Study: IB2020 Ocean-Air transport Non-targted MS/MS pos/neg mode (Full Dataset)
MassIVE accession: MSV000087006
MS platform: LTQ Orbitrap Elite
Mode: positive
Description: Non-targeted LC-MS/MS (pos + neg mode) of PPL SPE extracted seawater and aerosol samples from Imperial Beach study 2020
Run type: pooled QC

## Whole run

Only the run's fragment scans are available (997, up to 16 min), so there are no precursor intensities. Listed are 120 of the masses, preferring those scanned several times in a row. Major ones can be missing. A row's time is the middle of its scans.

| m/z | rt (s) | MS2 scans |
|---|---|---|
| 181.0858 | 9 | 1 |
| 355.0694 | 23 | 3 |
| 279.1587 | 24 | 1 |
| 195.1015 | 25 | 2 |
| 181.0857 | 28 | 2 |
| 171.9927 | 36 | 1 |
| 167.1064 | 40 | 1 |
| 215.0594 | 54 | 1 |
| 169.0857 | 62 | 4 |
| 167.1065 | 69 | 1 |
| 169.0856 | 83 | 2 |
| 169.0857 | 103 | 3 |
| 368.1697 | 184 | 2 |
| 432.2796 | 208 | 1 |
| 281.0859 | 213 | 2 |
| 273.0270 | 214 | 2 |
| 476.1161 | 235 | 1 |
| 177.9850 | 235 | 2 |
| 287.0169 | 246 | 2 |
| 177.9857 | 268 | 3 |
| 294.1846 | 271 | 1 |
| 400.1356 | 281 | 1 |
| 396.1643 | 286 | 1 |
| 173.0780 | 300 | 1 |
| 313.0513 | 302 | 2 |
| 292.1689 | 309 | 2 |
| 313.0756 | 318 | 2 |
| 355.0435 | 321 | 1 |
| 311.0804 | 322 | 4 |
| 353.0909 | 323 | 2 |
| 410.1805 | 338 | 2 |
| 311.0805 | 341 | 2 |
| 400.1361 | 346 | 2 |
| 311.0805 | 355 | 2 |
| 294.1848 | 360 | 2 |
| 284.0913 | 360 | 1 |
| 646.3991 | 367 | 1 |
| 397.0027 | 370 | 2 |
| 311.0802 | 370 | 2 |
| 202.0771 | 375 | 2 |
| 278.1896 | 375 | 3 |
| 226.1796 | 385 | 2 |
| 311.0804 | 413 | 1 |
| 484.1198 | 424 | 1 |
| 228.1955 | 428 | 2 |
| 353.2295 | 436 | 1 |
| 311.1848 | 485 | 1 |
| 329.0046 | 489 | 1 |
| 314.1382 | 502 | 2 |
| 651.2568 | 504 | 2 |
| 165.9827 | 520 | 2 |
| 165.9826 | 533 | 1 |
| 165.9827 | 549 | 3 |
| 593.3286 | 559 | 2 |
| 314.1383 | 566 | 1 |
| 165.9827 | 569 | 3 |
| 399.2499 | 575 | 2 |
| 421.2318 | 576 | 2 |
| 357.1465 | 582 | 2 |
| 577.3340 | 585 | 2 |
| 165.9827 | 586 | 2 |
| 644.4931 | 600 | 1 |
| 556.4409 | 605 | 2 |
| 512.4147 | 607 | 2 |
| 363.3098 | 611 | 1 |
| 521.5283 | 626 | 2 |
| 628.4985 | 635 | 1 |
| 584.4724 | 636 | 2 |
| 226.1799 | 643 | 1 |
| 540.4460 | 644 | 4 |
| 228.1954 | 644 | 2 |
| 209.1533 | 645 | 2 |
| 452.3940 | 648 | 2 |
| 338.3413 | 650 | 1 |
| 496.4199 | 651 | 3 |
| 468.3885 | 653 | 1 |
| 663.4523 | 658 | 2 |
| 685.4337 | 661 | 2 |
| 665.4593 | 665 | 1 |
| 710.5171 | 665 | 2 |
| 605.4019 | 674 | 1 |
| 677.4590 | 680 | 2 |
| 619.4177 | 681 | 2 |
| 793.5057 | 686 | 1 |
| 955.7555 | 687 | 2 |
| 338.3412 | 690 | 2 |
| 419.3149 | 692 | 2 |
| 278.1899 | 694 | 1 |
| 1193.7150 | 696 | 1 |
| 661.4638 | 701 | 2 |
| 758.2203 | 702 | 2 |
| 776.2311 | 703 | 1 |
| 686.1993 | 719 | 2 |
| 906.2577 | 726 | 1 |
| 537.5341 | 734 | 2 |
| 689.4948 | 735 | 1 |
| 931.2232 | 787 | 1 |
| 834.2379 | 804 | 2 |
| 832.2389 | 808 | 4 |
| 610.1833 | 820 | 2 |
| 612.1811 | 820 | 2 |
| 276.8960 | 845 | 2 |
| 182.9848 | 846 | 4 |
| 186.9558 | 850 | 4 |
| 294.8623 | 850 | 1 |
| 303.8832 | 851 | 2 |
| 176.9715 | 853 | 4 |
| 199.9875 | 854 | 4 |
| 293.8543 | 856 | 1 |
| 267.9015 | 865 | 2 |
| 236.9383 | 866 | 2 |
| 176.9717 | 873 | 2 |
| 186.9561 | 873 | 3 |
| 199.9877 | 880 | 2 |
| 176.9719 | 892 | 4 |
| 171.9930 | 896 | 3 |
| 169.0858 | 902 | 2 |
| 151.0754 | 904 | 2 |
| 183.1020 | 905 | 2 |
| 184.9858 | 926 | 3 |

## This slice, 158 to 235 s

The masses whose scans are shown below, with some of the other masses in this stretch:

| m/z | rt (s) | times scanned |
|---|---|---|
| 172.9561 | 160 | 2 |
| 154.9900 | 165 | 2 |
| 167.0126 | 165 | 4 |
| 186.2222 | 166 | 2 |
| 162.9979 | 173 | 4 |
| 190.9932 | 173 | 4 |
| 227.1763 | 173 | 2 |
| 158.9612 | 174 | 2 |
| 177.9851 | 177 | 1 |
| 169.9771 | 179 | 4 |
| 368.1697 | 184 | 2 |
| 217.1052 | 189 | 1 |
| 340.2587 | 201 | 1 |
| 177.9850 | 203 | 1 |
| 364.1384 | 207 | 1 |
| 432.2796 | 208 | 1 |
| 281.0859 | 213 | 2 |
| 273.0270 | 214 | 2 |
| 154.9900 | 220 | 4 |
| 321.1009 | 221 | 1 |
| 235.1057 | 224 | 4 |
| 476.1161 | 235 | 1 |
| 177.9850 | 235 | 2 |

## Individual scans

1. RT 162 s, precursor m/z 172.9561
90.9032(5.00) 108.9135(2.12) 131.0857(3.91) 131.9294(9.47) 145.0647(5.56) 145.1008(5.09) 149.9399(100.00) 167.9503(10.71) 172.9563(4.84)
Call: Reads as inorganic or metal-containing ion. (p = 0.80)

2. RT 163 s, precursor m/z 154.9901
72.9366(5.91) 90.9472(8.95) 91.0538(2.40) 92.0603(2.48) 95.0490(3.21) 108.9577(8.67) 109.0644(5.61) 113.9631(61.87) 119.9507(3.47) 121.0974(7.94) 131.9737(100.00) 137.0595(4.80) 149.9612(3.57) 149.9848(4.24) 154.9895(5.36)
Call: Reads as inorganic or metal-containing ion. (p = 0.80)

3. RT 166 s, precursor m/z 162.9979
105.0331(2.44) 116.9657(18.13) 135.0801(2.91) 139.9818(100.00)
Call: Reads as inorganic or metal-containing ion. (p = 0.80)

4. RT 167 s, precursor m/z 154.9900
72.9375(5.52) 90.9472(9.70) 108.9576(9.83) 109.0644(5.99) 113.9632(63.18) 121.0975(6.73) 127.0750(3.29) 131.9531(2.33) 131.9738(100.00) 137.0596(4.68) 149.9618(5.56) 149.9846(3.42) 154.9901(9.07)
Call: Reads as inorganic or metal-containing ion. (p = 0.80)

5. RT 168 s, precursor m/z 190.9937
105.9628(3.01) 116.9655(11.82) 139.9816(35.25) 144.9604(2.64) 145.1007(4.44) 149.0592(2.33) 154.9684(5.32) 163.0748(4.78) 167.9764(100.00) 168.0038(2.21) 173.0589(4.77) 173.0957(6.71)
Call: Reads as inorganic or metal-containing ion. (p = 0.80)

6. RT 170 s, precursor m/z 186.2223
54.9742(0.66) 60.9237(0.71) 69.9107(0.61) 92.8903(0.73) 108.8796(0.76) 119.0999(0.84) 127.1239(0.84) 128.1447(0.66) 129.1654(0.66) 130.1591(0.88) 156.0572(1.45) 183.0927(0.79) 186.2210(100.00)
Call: Ion formula C12H28N+; adduct and structure open. A better scan would help confirm this.

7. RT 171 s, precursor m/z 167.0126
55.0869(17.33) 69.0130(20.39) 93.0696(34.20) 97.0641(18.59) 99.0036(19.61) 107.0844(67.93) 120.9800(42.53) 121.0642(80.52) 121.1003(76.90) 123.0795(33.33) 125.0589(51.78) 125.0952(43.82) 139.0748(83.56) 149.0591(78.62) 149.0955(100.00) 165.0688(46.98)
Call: Reads as inorganic or metal-containing ion. A better scan would help confirm this. (p = 0.73)

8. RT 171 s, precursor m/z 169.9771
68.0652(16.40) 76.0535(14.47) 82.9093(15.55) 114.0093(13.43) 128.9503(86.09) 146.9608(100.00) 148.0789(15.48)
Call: Reads as inorganic or metal-containing ion. A better scan would help confirm this. (p = 0.78)

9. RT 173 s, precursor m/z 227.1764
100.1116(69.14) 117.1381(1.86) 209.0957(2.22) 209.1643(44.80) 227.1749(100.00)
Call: [M+H]+ of C12H22N2O2; best candidate, uncertain: 1,8-diazacyclotetradecane-2,7-dione, O=C1CCCCC(=O)NCCCCCCN1. (p = 0.64).
Annotated peaks: 227.1749 C12H23N2O2+ precursor; 209.1643 C12H21N2O+ (H2O lost); 100.1116 C6H14N+ (C6H9NO2 lost)
Structure candidates for C12H22N2O2 [M+H]+, most likely first: 1,8-diazacyclotetradecane-2,7-dione, O=C1CCCCC(=O)NCCCCCCN1: 64%; none of these: 36%

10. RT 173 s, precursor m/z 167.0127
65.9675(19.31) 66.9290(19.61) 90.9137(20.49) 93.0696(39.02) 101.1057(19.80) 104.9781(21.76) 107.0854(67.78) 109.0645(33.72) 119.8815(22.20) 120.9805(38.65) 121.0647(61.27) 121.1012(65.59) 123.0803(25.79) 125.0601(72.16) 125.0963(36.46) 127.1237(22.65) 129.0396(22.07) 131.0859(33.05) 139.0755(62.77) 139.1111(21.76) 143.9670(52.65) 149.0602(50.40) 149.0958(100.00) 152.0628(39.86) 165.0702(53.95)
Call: Reads as inorganic or metal-containing ion. A better scan would help confirm this. (p = 0.75)

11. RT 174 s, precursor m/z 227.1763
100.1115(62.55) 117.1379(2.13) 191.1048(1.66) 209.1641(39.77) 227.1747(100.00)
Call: [M+H]+ of C12H22N2O2; best candidate, uncertain: 1,8-diazacyclotetradecane-2,7-dione, O=C1CCCCC(=O)NCCCCCCN1. (p = 0.63).
Annotated peaks: 227.1747 C12H23N2O2+ precursor; 209.1641 C12H21N2O+ (H2O lost); 100.1115 C6H14N+ (C6H9NO2 lost)
Structure candidates for C12H22N2O2 [M+H]+, most likely first: 1,8-diazacyclotetradecane-2,7-dione, O=C1CCCCC(=O)NCCCCCCN1: 63%; none of these: 37%

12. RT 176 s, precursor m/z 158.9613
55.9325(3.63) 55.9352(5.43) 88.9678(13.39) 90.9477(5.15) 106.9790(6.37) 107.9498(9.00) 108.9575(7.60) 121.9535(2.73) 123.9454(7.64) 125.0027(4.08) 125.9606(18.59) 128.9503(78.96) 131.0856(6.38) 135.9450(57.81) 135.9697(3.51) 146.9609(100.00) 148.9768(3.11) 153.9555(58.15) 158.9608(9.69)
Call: Reads as inorganic or metal-containing ion. (p = 0.80)

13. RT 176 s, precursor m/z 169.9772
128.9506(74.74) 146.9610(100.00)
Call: Reads as inorganic or metal-containing ion. A better scan would help confirm this. (p = 0.75)

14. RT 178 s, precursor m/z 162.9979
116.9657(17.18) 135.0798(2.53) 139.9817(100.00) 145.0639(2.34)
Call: Reads as inorganic or metal-containing ion. (p = 0.80)

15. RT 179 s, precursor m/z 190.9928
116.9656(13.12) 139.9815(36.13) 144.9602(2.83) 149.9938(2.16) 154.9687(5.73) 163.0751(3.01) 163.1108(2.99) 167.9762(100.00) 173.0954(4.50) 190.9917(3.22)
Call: Reads as inorganic or metal-containing ion. (p = 0.80)

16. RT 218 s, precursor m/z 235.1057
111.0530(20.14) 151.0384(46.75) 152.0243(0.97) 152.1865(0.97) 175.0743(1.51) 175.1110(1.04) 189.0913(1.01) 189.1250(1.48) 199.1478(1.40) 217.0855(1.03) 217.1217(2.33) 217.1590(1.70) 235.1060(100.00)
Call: Best ion formula, uncertain: C12H15N2O3+. A better scan would help confirm this. (p = 0.59).
Annotated peaks: 235.1060 C12H15N2O3+ precursor; 151.0384 C8H7O3+ (C4H8N2 lost)

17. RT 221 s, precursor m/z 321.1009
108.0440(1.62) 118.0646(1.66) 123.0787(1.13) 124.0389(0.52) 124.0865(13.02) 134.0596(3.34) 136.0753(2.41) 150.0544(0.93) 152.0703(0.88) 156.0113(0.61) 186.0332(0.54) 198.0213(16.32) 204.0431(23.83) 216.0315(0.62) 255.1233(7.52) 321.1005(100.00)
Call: Putatively N4-Acetylsulfamethazine (C14H16N4O3S, [M+H]+): CC(O)=Nc1ccc(S(=O)(=O)Nc2nc(C)cc(C)n2)cc1.
Annotated peaks: 321.1005 C14H17N4O3S+ precursor; 255.1233 C14H15N4O+ (H2O2S lost); 204.0431 C6H10N3O3S+ (C8H7N lost); 198.0213 C8H8NO3S+ (C6H9N3 lost); 186.0332 C6H8N3O2S+ (C8H9NO lost); 156.0113 C6H6NO2S+ (C8H11N3O lost); 150.0544 C8H8NO2+ (C6H9N3OS lost); 136.0753 C8H10NO+ (C6H7N3O2S lost); 134.0596 C8H8NO+ (C6H9N3O2S lost); 124.0865 C6H10N3+ (C8H7NO3S lost); 118.0646 C8H8N+

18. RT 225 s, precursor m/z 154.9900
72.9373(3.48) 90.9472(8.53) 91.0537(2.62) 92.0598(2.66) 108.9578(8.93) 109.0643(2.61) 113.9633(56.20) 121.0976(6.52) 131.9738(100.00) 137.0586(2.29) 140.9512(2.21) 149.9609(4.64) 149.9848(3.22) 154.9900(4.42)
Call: Reads as inorganic or metal-containing ion. (p = 0.80)

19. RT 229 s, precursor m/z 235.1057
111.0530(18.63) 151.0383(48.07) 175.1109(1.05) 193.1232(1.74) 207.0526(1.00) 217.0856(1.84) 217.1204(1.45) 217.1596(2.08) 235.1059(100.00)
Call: Best ion formula, uncertain: C12H15N2O3+. A better scan would help confirm this. (p = 0.66).
Annotated peaks: 235.1059 C12H15N2O3+ precursor; 151.0383 C8H7O3+ (C4H8N2 lost)

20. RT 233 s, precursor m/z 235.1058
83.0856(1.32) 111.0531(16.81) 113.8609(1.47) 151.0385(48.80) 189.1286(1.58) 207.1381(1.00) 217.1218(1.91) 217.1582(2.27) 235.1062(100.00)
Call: Best ion formula, uncertain: C12H15N2O3+. A better scan would help confirm this. (p = 0.69).
Annotated peaks: 235.1062 C12H15N2O3+ precursor; 151.0385 C8H7O3+ (C4H8N2 lost)

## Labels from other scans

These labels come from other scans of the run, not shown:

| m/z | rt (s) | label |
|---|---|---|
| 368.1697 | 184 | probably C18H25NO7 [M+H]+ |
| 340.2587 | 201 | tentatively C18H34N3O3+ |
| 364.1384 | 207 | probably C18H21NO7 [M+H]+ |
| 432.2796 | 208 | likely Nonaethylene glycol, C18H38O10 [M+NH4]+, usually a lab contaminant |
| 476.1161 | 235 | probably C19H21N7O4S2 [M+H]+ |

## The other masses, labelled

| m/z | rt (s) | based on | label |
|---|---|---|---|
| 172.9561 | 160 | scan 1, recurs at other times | probably an inorganic or metal-containing ion (perhaps background, or a peak's tail) |
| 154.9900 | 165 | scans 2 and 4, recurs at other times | probably an inorganic or metal-containing ion (perhaps background, or a peak's tail) |
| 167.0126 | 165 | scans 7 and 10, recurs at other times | probably an inorganic or metal-containing ion (perhaps background, or a peak's tail) |
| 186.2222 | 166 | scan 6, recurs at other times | probably C12H28N+ (perhaps background, or a peak's tail) |
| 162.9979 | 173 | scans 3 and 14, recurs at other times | probably an inorganic or metal-containing ion (perhaps background, or a peak's tail) |
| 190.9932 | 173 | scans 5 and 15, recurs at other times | probably an inorganic or metal-containing ion (perhaps background, or a peak's tail) |
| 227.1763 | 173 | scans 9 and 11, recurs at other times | tentatively 1,8-diazacyclotetradecane-2,7-dione, C12H22N2O2 [M+H]+, usually a lab contaminant (perhaps background, or a peak's tail) |
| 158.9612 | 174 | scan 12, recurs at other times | probably an inorganic or metal-containing ion (perhaps background, or a peak's tail) |
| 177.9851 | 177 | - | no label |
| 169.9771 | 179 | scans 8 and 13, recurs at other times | probably an inorganic or metal-containing ion (perhaps background, or a peak's tail) |
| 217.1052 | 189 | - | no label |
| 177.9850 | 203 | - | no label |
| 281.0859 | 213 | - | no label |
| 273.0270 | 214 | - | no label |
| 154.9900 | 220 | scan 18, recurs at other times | probably an inorganic or metal-containing ion (perhaps background, or a peak's tail) |
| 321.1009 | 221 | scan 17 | putatively N4-Acetylsulfamethazine, C14H16N4O3S [M+H]+ |
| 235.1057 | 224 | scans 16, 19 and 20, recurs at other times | tentatively C12H15N2O3+ (perhaps background, or a peak's tail) |
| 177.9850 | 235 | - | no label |